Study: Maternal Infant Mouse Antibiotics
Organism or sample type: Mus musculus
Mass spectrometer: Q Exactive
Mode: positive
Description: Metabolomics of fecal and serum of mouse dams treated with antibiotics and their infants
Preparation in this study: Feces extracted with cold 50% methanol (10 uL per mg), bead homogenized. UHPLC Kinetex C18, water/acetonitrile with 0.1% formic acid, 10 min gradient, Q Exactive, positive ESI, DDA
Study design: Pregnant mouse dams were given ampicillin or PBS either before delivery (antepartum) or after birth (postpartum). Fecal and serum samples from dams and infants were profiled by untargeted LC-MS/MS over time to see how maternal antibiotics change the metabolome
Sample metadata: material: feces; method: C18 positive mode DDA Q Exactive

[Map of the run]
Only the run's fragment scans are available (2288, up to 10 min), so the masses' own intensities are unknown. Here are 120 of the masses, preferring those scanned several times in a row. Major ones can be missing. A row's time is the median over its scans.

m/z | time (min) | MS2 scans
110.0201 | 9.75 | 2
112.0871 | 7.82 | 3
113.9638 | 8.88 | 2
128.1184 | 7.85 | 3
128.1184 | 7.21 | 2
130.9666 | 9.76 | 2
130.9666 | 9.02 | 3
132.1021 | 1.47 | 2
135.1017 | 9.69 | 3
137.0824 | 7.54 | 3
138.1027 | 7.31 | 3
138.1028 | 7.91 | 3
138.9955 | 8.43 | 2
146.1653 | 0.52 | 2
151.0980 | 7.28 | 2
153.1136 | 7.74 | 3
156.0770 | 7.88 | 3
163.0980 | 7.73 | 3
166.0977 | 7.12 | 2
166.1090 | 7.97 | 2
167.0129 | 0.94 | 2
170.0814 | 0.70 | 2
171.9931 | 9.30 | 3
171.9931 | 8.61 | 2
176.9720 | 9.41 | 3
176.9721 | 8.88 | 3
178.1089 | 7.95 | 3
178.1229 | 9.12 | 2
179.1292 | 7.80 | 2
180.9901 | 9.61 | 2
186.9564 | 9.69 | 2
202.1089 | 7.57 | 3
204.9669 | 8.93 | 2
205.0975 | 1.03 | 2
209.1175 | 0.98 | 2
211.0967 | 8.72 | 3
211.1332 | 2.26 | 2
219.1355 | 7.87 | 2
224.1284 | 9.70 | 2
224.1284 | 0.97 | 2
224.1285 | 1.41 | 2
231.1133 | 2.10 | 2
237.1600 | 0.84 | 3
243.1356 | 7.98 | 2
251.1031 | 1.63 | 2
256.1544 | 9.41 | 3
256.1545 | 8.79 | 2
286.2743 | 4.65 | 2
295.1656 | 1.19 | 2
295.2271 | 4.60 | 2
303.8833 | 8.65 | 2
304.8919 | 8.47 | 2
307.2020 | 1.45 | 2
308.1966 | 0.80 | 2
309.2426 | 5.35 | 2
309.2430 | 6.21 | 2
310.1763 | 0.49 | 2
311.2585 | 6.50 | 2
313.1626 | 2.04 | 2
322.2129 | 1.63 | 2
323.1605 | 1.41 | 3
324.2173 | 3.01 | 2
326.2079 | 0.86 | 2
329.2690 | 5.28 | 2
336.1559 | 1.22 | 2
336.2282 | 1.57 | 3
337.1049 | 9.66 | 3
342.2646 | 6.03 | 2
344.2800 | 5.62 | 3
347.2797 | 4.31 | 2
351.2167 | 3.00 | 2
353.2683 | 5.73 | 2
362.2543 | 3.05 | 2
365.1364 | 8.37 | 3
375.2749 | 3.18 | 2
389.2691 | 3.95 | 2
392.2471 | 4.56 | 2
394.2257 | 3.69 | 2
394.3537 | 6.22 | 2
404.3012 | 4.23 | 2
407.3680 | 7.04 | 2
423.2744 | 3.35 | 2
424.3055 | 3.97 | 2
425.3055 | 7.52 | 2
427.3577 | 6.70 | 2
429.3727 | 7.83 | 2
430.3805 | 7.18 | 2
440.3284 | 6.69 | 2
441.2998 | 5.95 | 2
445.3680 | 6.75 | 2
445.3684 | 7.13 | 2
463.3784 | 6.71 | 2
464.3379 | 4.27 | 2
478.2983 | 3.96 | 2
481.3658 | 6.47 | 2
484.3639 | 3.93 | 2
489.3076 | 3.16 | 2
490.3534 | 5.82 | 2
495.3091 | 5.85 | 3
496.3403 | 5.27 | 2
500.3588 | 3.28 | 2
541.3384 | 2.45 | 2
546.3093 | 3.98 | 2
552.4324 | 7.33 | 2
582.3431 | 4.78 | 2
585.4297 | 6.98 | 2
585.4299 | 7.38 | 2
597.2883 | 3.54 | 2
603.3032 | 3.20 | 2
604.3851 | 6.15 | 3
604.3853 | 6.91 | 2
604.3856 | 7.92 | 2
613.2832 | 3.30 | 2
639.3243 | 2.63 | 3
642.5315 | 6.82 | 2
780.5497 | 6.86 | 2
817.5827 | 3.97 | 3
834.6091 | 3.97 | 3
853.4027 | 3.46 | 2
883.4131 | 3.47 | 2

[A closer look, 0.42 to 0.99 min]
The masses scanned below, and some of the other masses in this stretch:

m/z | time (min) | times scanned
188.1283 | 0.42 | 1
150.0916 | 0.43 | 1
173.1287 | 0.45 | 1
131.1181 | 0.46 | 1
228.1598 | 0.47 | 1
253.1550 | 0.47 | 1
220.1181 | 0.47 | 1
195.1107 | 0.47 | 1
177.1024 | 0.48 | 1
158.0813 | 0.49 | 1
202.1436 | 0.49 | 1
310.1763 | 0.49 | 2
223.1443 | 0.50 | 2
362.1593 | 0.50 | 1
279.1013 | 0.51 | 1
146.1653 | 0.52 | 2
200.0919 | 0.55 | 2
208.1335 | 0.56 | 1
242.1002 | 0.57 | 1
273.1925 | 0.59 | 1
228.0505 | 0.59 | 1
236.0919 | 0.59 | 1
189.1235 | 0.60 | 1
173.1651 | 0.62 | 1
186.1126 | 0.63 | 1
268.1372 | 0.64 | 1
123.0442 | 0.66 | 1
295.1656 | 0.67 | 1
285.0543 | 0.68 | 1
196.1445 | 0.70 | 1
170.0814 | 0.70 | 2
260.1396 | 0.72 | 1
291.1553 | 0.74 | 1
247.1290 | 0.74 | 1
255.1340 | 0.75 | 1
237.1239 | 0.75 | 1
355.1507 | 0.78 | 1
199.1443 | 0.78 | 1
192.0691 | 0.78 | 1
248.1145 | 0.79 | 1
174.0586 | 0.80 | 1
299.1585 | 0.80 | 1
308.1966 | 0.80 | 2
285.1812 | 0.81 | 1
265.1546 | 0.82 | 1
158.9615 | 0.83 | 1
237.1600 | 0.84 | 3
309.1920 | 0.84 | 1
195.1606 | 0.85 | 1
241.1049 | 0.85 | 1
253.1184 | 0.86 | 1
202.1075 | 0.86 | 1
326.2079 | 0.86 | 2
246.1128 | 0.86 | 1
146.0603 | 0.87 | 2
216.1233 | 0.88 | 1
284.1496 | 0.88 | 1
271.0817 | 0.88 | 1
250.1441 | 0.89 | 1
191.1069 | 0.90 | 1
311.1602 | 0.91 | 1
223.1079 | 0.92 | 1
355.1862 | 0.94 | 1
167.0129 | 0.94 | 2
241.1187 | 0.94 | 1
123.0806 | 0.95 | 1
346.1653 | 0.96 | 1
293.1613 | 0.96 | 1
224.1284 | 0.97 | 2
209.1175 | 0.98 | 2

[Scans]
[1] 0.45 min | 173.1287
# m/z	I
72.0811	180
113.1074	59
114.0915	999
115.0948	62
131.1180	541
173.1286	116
Level 2: N-(4-acetamidobutyl)acetamide | C8H16N2O2 | [M+H]+ | CC(=O)NCCCCNC(C)=O. Belongs to Organic acids and derivatives / Carboxylic acids and derivatives.
Annotated peaks:
- 72.0811 C4H10N+ (C4H7NO2 lost)
- 113.1074 C6H13N2+ (C2H4O2 lost)
- 114.0915 C6H12NO+ (C2H5NO lost)
- 131.1180 C6H15N2O+ (C2H2O lost)
- 173.1286 C8H17N2O2+ (precursor)

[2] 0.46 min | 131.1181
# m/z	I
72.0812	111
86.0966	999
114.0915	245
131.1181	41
Composition C6H15N2O+; not identified further. (p = 1.00). Likely class: Carboxylic acids and derivatives. Possibly formed in the source.
Annotated peaks:
- 72.0812 C4H10N+ (C2H5NO lost)
- 86.0966 C5H12N+ (CH3NO lost)
- 114.0915 C6H12NO+ (NH3 lost)
- 131.1181 C6H15N2O+ (precursor)

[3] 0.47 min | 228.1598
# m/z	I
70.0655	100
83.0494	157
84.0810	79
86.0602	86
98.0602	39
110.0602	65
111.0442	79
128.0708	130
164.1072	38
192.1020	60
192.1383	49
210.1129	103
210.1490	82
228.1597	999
Composition C12H22NO3+; not identified further. (p = 0.97).
Annotated peaks:
- 70.0655 C4H8N+ (C8H14O3 lost)
- 83.0494 C5H7O+ (C7H15NO2 lost)
- 84.0810 C5H10N+ (C7H12O3 lost)
- 86.0602 C4H8NO+ (C8H14O2 lost)
- 98.0602 C5H8NO+ (C7H14O2 lost)
- 110.0602 C6H8NO+ (C6H14O2 lost)
- 111.0442 C6H7O2+ (C6H15NO lost)
- 128.0708 C6H10NO2+ (C6H12O lost)
- 164.1072 C10H14NO+
- 192.1383 C12H18NO+ (2 H2O lost)
- 210.1490 C12H20NO2+ (H2O lost)
- 228.1597 C12H22NO3+ (precursor)

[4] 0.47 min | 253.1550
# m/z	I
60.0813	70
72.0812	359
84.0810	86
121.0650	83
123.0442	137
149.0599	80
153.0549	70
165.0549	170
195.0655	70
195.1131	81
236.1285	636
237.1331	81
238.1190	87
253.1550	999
Composition C13H21N2O3+; not identified further. (p = 1.00). Likely class: Phenols.
Annotated peaks:
- 60.0813 C3H10N+ (C10H11NO3 lost)
- 72.0812 C4H10N+ (C9H11NO3 lost)
- 84.0810 C5H10N+ (C8H11NO3 lost)
- 121.0650 C8H9O+ (C5H12N2O2 lost)
- 123.0442 C7H7O2+ (C6H14N2O lost)
- 149.0599 C9H9O2+ (C4H12N2O lost)
- 153.0549 C8H9O3+ (C5H12N2 lost)
- 165.0549 C9H9O3+ (C4H12N2 lost)
- 195.1131 C10H15N2O2+ (C3H6O lost)
- 236.1285 C13H18NO3+ (NH3 lost)
- 253.1550 C13H21N2O3+ (precursor)

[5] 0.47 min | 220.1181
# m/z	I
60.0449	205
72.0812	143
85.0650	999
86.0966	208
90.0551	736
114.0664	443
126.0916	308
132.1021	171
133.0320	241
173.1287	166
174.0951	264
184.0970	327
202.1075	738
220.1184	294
C9H18NO5+; most likely C9H17NO5 as [M+H]+. No structure assigned. (p = 0.79).
Possible structures for C9H17NO5 [M+H]+ (probability):
- 36% pantothenic acid, CC(C)(CO)C(O)C(=O)NCCC(=O)O
- 3% 3-[(2,4-dihydroxy-4-methylpentanoyl)amino]propanoic acid, CC(C)(O)CC(O)C(=O)NCCC(=O)O
- 61% something else
Annotated peaks:
- 60.0449 C2H6NO+ (C7H12O4 lost)
- 72.0812 C4H10N+ (C5H8O5 lost)
- 85.0650 C5H9O+ (C4H9NO4 lost)
- 86.0966 C5H12N+ (C4H6O5 lost)
- 90.0551 C3H8NO2+ (C6H10O3 lost)
- 126.0916 C7H12NO+ (C2H6O4 lost)
- 132.1021 C6H14NO2+ (C3H4O3 lost)
- 184.0970 C9H14NO3+ (2 H2O lost)
- 202.1075 C9H16NO4+ (H2O lost)
- 220.1184 C9H18NO5+ (precursor)

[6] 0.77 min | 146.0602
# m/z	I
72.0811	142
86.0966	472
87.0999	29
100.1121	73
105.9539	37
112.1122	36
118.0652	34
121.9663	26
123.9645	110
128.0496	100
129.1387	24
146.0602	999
Composition C9H8NO+; not identified further.

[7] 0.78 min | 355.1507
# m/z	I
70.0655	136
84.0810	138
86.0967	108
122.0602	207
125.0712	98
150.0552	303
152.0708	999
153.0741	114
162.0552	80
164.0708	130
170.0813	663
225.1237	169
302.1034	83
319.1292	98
C16H23N2O7+; most likely C16H22N2O7 as [M+H]+. No structure assigned. (p = 0.80).
Annotated peaks:
- 70.0655 C4H8N+
- 84.0810 C5H10N+
- 86.0967 C5H12N+
- 122.0602 C7H8NO+
- 125.0712 C6H9N2O+
- 150.0552 C8H8NO2+
- 152.0708 C8H10NO2+
- 162.0552 C9H8NO2+ (C7H15NO5 lost)
- 164.0708 C9H10NO2+ (C7H13NO5 lost)
- 170.0813 C8H12NO3+ (C8H11NO4 lost)
- 225.1237 C11H17N2O3+ (C5H6O4 lost)
- 302.1034 C16H16NO5+ (2 H2O + NH3 lost)
- 319.1292 C16H19N2O5+ (2 H2O lost)

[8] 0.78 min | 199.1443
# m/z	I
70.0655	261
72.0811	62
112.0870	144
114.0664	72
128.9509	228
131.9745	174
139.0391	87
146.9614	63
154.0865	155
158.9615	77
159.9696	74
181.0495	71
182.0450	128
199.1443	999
Composition C10H19N2O2+; not identified further. This scan alone may not settle the call.

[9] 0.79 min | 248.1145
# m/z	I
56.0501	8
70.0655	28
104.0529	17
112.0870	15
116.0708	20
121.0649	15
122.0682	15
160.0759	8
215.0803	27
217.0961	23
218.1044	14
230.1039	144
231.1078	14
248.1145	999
C11H14N5O2+ fits the precursor's mass; [M+H]+ of C11H13N5O2. Structure not assigned.
Annotated peaks:
- 56.0501 C3H6N+ (C8H8N4O2 lost)
- 70.0655 C4H8N+ (C7H6N4O2 lost)
- 112.0870 C5H10N3+ (C6H4N2O2 lost)
- 116.0708 C5H10NO2+ (C6H4N4 lost)
- 121.0649 C8H9O+ (C3H5N5O lost)
- 215.0803 C10H9N5O+•
- 217.0961 C10H11N5O+•
- 218.1044 C10H12N5O+ (CH2O lost)
- 230.1039 C11H12N5O+ (H2O lost)
- 248.1145 C11H14N5O2+ (precursor)

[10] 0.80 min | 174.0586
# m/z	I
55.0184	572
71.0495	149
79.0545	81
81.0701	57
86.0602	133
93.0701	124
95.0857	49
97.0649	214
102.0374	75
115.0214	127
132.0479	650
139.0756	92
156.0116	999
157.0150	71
Tentative composition C7H12NO2S+. (p = 0.54).
Possible structures (probability):
- 28% 3-(2-acetamidoethylsulfanyl)propanoic acid, CC(=O)NCCSCCC(=O)O as [M+H-H2O]+
- 10% S-(2-acetamidoethyl) prop-2-enethioate, C=CC(=O)SCCNC(C)=O as [M+H]+
- 3% CC(=O)NCCSC(=O)C(C)O as [M+H-H2O]+ (in silico)
- 59% something else
Annotated peaks:
- 55.0184 C3H3O+ (C4H9NOS lost)
- 71.0495 C4H7O+ (C3H5NOS lost)
- 79.0545 C6H7+ (CH5NO2S lost)
- 81.0701 C6H9+ (CH3NO2S lost)
- 86.0602 C4H8NO+ (C3H4OS lost)
- 93.0701 C7H9+ (H3NO2S lost)
- 95.0857 C7H11+ (HNO2S lost)
- 97.0649 C6H9O+ (CH3NOS lost)
- 102.0374 C4H8NS+ (C3H4O2 lost)
- 115.0214 C5H7OS+ (C2H5NO lost)
- 132.0479 C5H10NOS+ (C2H2O lost)

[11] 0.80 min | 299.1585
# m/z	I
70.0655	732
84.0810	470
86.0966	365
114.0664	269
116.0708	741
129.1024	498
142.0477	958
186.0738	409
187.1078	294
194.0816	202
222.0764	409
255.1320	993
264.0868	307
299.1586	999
C12H24N2NaO5+; most likely C12H24N2O5 as [M+Na]+. No structure assigned. (p = 0.92). Likely class: Carboxylic acids and derivatives. This ion alone may not settle the call.
Annotated peaks:
- 70.0655 C4H8N+
- 84.0810 C5H10N+
- 86.0966 C5H12N+
- 116.0708 C5H10NO2+ (C7H14NNaO3 lost)
- 129.1024 C6H13N2O+ (C6H11NaO4 lost)
- 142.0477 C4H9NNaO3+ (C8H15NO2 lost)
- 186.0738 C6H13NNaO4+ (C6H11NO lost)
- 187.1078 C8H15N2O3+ (C4H9NaO2 lost)
- 194.0816 C10H12NO3+
- 255.1320 C10H20N2NaO4+ (C2H4O lost)
- 299.1586 C12H24N2NaO5+ (precursor)

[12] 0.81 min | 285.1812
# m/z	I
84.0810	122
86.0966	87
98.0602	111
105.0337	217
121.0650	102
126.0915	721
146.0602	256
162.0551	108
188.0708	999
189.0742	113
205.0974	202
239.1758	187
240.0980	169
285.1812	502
Composition C14H25N2O4+; not identified further. (p = 0.92).
Annotated peaks:
- 84.0810 C5H10N+
- 86.0966 C5H12N+ (C9H13NO4 lost)
- 98.0602 C5H8NO+ (C9H17NO3 lost)
- 105.0337 C7H5O+
- 121.0650 C8H9O+ (C6H16N2O3 lost)
- 126.0915 C7H12NO+ (C7H13NO3 lost)
- 146.0602 C9H8NO+
- 205.0974 C11H13N2O2+
- 239.1758 C13H23N2O2+ (CH2O2 lost)
- 285.1812 C14H25N2O4+ (precursor)

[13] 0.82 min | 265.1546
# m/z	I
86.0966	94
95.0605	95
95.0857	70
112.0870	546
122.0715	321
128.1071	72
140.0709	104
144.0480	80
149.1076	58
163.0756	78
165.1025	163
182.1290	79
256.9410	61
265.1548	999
Tentative composition C14H21N2O3+. This ion alone may not settle the call.

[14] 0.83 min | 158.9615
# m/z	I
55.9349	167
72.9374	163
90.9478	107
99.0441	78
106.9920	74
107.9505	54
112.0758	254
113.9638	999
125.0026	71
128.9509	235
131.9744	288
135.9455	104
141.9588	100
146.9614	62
Reads as salt cluster ion. (p = 0.80)

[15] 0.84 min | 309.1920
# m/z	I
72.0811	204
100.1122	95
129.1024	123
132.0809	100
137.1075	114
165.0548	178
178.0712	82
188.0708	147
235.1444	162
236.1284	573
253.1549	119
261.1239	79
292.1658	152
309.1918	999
Best formula C15H24N4O3 as [M+H]+; not identified further.
Annotated peaks:
- 72.0811 C4H10N+
- 100.1122 C6H14N+
- 129.1024 C6H13N2O+ (C9H12N2O2 lost)
- 132.0809 C9H10N+ (C6H15N3O3 lost)
- 137.1075 C8H13N2+ (C7H12N2O3 lost)
- 165.0548 C9H9O3+ (C6H16N4 lost)
- 235.1444 C13H19N2O2+ (C2H6N2O lost)
- 236.1284 C13H18NO3+ (C2H7N3 lost)
- 253.1549 C13H21N2O3+ (C2H4N2 lost)
- 292.1658 C15H22N3O3+ (NH3 lost)
- 309.1918 C15H25N4O3+ (precursor)

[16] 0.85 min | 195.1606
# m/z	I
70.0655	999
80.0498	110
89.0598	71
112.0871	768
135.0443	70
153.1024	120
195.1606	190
Tentative composition C10H19N4+. (p = 0.53).
Annotated peaks:
- 70.0655 C4H8N+ (C6H11N3 lost)
- 80.0498 C5H6N+ (C5H13N3 lost)
- 112.0871 C5H10N3+ (C5H9N lost)
- 195.1606 C10H19N4+ (precursor)

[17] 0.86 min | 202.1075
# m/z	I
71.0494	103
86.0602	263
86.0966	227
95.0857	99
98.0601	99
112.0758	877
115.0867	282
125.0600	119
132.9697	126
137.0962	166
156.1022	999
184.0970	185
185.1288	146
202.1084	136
Composition C9H16NO4+; not identified further. (p = 1.00). Likely class: Carboxylic acids and derivatives.
Annotated peaks:
- 71.0494 C4H7O+ (C5H9NO3 lost)
- 86.0602 C4H8NO+ (C5H8O3 lost)
- 86.0966 C5H12N+ (C4H4O4 lost)
- 95.0857 C7H11+ (C2H5NO4 lost)
- 98.0601 C5H8NO+ (C4H8O3 lost)
- 112.0758 C6H10NO+ (C3H6O3 lost)
- 125.0600 C7H9O2+ (C2H7NO2 lost)
- 156.1022 C8H14NO2+ (CH2O2 lost)
- 184.0970 C9H14NO3+ (H2O lost)
- 202.1084 C9H16NO4+ (precursor)

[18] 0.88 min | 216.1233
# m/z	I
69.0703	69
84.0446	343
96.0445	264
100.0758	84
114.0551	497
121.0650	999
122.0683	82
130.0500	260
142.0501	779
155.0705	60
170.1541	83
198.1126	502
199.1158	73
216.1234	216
C10H18NO4+; most likely C10H17NO4 as [M+H]+. No structure assigned. (p = 0.97).
Possible structures for C10H17NO4 [M+H]+ (probability):
- 42% CC(C)(O)CCN1C(=O)CCC1C(=O)O
- 58% something else
Annotated peaks:
- 69.0703 C5H9+ (C5H9NO4 lost)
- 84.0446 C4H6NO+ (C6H12O3 lost)
- 96.0445 C5H6NO+ (C5H12O3 lost)
- 100.0758 C5H10NO+ (C5H8O3 lost)
- 114.0551 C5H8NO2+ (C5H10O2 lost)
- 121.0650 C8H9O+
- 130.0500 C5H8NO3+ (C5H10O lost)
- 142.0501 C6H8NO3+ (C4H10O lost)
- 155.0705 C8H11O3+ (C2H7NO lost)
- 198.1126 C10H16NO3+ (H2O lost)
- 216.1234 C10H18NO4+ (precursor)

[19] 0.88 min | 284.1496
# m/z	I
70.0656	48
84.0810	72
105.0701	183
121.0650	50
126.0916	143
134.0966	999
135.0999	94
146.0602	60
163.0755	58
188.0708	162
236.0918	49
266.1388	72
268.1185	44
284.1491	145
C14H22NO5+; most likely C14H21NO5 as [M+H]+. No structure assigned. (p = 0.73).
Annotated peaks:
- 70.0656 C4H8N+
- 84.0810 C5H10N+
- 105.0701 C8H9+ (C6H13NO5 lost)
- 121.0650 C8H9O+ (C6H13NO4 lost)
- 126.0916 C7H12NO+ (C7H10O4 lost)
- 134.0966 C9H12N+ (C5H10O5 lost)
- 146.0602 C9H8NO+
- 163.0755 C10H11O2+ (C4H11NO3 lost)
- 188.0708 C11H10NO2+
- 236.0918 C12H14NO4+
- 266.1388 C14H20NO4+ (H2O lost)
- 268.1185 C13H18NO5+ (CH4 lost)
- 284.1491 C14H22NO5+ (precursor)

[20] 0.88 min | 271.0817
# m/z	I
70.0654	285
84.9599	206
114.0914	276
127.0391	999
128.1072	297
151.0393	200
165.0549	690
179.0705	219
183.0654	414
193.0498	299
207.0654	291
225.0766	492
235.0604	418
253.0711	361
Best formula C12H14O7 as [M+H]+; not identified further.
Annotated peaks:
- 127.0391 C6H7O3+ (C6H8O4 lost)
- 151.0393 C8H7O3+ (C4H8O4 lost)
- 165.0549 C9H9O3+ (C3H6O4 lost)
- 179.0705 C10H11O3+ (C2H4O4 lost)
- 183.0654 C9H11O4+ (C3H4O3 lost)
- 193.0498 C10H9O4+ (C2H6O3 lost)
- 207.0654 C11H11O4+ (CH2O2 + H2O lost)
- 225.0766 C11H13O5+ (CH2O2 lost)
- 235.0604 C12H11O5+ (2 H2O lost)
- 253.0711 C12H13O6+ (H2O lost)

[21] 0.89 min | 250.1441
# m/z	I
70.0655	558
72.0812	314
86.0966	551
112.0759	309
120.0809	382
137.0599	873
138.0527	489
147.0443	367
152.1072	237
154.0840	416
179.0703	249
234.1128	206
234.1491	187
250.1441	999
Composition C14H20NO3+; not identified further. (p = 0.98).
Annotated peaks:
- 70.0655 C4H8N+ (C10H12O3 lost)
- 72.0812 C4H10N+ (C10H10O3 lost)
- 86.0966 C5H12N+ (C9H8O3 lost)
- 112.0759 C6H10NO+ (C8H10O2 lost)
- 120.0809 C8H10N+ (C6H10O3 lost)
- 137.0599 C8H9O2+ (C6H11NO lost)
- 147.0443 C9H7O2+ (C5H13NO lost)
- 152.1072 C9H14NO+ (C5H6O2 lost)
- 179.0703 C10H11O3+ (C4H9N lost)
- 234.1128 C13H16NO3+ (CH4 lost)
- 250.1441 C14H20NO3+ (precursor)

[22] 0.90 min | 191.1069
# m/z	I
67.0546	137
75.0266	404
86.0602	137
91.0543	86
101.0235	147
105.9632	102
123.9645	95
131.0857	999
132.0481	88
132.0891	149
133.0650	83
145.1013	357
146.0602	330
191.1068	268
Composition C12H15O2+; not identified further. (p = 1.00).
Annotated peaks:
- 67.0546 C5H7+ (C7H8O2 lost)
- 91.0543 C7H7+ (C5H8O2 lost)
- 131.0857 C10H11+ (C2H4O2 lost)
- 133.0650 C9H9O+ (C3H6O lost)
- 145.1013 C11H13+ (CH2O2 lost)
- 191.1068 C12H15O2+ (precursor)

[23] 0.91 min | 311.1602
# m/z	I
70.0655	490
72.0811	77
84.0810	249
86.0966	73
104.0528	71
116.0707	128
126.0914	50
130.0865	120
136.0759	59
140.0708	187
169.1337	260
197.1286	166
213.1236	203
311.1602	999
Tentative composition C15H23N2O5+. (p = 0.76).
Annotated peaks:
- 70.0655 C4H8N+
- 72.0811 C4H10N+
- 84.0810 C5H10N+
- 86.0966 C5H12N+
- 116.0707 C5H10NO2+ (C10H13NO3 lost)
- 126.0914 C7H12NO+ (C8H11NO4 lost)
- 130.0865 C6H12NO2+ (C9H11NO3 lost)
- 136.0759 C8H10NO+ (C7H13NO4 lost)
- 140.0708 C7H10NO2+ (C8H13NO3 lost)
- 169.1337 C9H17N2O+ (C6H6O4 lost)
- 197.1286 C10H17N2O2+ (C5H6O3 lost)
- 213.1236 C10H17N2O3+ (C5H6O2 lost)
- 311.1602 C15H23N2O5+ (precursor)

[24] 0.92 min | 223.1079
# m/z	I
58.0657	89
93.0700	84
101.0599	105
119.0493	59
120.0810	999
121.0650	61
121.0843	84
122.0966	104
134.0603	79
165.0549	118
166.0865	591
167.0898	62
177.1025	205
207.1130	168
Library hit: Glycyl-L-phenylalanine; C11H14N2O3; [M+H]+; NCC(=O)NC(Cc1ccccc1)C(=O)O. Belongs to Organic acids and derivatives > Carboxylic acids and derivatives.
Annotated peaks:
- 58.0657 C3H8N+ (C8H7NO3 lost)
- 93.0700 C7H9+ (C4H6N2O3 lost)
- 101.0599 C5H9O2+ (C6H6N2O lost)
- 119.0493 C8H7O+ (C3H8N2O2 lost)
- 120.0810 C8H10N+ phenylalanine immonium
- 121.0650 C8H9O+ (C3H6N2O2 lost)
- 122.0966 C8H12N+ (C3H3NO3 lost)
- 134.0603 C8H8NO+ (C3H7NO2 lost)
- 165.0549 C9H9O3+ (C2H6N2 lost)
- 166.0865 C9H12NO2+ (C2H3NO lost)
- 177.1025 C10H13N2O+ (CH2O2 lost)

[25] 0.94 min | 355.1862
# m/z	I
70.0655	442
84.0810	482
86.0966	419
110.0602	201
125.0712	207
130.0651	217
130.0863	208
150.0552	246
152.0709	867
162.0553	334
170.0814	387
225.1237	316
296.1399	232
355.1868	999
By mass alone: 170.0814 C8H12NO3+, 152.0709 C8H10NO2+, 130.0863 C6H12NO2+, 130.0651 C9H8N+, 125.0712 C6H9N2O+, 110.0602 C6H8NO+, 86.0966 C5H12N+, 84.0810 C5H10N+, 70.0655 C4H8N+. Tentative formulas, best first: C17H27N2O6+ 0.35. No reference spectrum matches.

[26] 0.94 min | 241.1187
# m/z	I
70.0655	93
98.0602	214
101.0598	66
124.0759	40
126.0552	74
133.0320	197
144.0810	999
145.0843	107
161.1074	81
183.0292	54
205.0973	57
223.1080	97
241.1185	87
C11H17N2O4+; most likely C11H16N2O4 as [M+H]+. No structure assigned. (p = 0.92). Likely class: Carboxylic acids and derivatives.
Possible structures for C11H16N2O4 [M+H]+ (probability):
- 20% O=CN1CCCC1C(=O)N1CCCC1C(=O)O (in silico)
- 80% something else
Annotated peaks:
- 70.0655 C4H8N+ (C7H9NO4 lost)
- 98.0602 C5H8NO+ (C6H9NO3 lost)
- 101.0598 C5H9O2+ (C6H8N2O2 lost)
- 124.0759 C7H10NO+ (C4H7NO3 lost)
- 126.0552 C6H8NO2+ (C5H9NO2 lost)
- 144.0810 C10H10N+
- 161.1074 C10H13N2+ (CH4O4 lost)
- 205.0973 C11H13N2O2+ (2 H2O lost)
- 223.1080 C11H15N2O3+ (H2O lost)
- 241.1185 C11H17N2O4+ (precursor)

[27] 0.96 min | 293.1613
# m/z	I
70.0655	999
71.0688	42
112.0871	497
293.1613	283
Tentative composition C14H21N4O3+. (p = 0.58).
Annotated peaks:
- 70.0655 C4H8N+
- 112.0871 C5H10N3+ (C9H11NO3 lost)
- 293.1613 C14H21N4O3+ (precursor)

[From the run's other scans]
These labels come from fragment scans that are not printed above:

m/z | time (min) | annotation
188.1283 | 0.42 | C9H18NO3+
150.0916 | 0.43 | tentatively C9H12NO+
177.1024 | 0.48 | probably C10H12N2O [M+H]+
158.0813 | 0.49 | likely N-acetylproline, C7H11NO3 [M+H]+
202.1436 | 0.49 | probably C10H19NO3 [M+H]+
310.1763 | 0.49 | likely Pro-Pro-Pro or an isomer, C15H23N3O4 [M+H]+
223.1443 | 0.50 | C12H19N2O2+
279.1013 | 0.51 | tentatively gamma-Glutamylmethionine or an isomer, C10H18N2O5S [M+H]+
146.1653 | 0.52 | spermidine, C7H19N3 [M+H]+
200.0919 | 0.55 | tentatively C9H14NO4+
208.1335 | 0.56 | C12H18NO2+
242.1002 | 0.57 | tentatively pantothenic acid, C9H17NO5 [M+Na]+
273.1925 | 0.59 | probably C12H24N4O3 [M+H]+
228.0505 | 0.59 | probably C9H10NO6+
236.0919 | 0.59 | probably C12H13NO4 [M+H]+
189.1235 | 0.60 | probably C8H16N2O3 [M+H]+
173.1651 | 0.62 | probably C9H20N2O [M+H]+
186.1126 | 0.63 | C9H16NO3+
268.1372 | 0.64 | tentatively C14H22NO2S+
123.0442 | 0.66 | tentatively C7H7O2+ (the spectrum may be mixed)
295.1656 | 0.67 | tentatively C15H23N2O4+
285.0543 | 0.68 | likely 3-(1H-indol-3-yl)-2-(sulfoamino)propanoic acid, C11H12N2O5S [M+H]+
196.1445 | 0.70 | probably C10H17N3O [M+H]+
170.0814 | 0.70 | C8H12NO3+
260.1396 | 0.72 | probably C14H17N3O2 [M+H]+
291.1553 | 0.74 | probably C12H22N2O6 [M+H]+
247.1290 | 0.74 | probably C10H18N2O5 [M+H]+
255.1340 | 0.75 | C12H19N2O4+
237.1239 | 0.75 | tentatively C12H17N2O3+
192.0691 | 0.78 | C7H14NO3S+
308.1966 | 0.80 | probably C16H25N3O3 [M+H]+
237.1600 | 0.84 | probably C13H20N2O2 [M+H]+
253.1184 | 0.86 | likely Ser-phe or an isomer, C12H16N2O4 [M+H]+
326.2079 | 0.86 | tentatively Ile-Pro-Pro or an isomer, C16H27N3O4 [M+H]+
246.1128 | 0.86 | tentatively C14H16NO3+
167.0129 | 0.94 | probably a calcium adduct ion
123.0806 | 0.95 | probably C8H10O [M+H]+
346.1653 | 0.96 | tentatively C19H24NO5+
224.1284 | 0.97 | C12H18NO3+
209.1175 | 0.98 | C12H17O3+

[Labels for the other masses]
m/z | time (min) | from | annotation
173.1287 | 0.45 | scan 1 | putatively N-(4-acetamidobutyl)acetamide, C8H16N2O2 [M+H]+
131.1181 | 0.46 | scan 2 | C6H15N2O+
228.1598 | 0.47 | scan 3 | C12H22NO3+
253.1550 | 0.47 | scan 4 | C13H21N2O3+
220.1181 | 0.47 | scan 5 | probably C9H17NO5 [M+H]+
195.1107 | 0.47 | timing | probably [M+Na]+ of the molecule that gives 173.1287 (putatively N-(4-acetamidobutyl)acetamide)
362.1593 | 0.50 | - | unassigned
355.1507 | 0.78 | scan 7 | probably C16H22N2O7 [M+H]+
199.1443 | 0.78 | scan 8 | probably C10H19N2O2+
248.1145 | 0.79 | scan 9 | probably C11H13N5O2 [M+H]+
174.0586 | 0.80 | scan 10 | tentatively C7H12NO2S+
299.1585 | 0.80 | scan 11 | probably C12H24N2O5 [M+Na]+
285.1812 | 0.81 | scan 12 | C14H25N2O4+
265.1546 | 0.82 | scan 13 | tentatively C14H21N2O3+
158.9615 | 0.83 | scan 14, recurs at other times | probably a salt cluster ion (perhaps background, or a peak's tail)
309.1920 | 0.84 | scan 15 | probably C15H24N4O3 [M+H]+
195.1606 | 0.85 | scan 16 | tentatively C10H19N4+
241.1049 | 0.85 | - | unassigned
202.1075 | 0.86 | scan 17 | C9H16NO4+
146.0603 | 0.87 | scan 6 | probably C9H8NO+
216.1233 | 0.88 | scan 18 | probably C10H17NO4 [M+H]+
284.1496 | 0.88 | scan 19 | probably C14H21NO5 [M+H]+
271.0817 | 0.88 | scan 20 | probably C12H14O7 [M+H]+
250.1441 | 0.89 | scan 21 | C14H20NO3+
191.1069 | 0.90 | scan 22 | C12H15O2+
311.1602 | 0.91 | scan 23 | tentatively C15H23N2O5+
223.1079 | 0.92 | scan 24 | putatively Glycyl-L-phenylalanine, C11H14N2O3 [M+H]+
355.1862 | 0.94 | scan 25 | unassigned
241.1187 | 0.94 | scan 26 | probably C11H16N2O4 [M+H]+
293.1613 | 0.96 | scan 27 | tentatively C14H21N4O3+

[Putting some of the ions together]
- At 0.45 min, 2 masses probably come from one molecule, putatively N-(4-acetamidobutyl)acetamide (C8H16N2O2): 173.1287 [M+H]+ and 195.1107 [M+Na]+.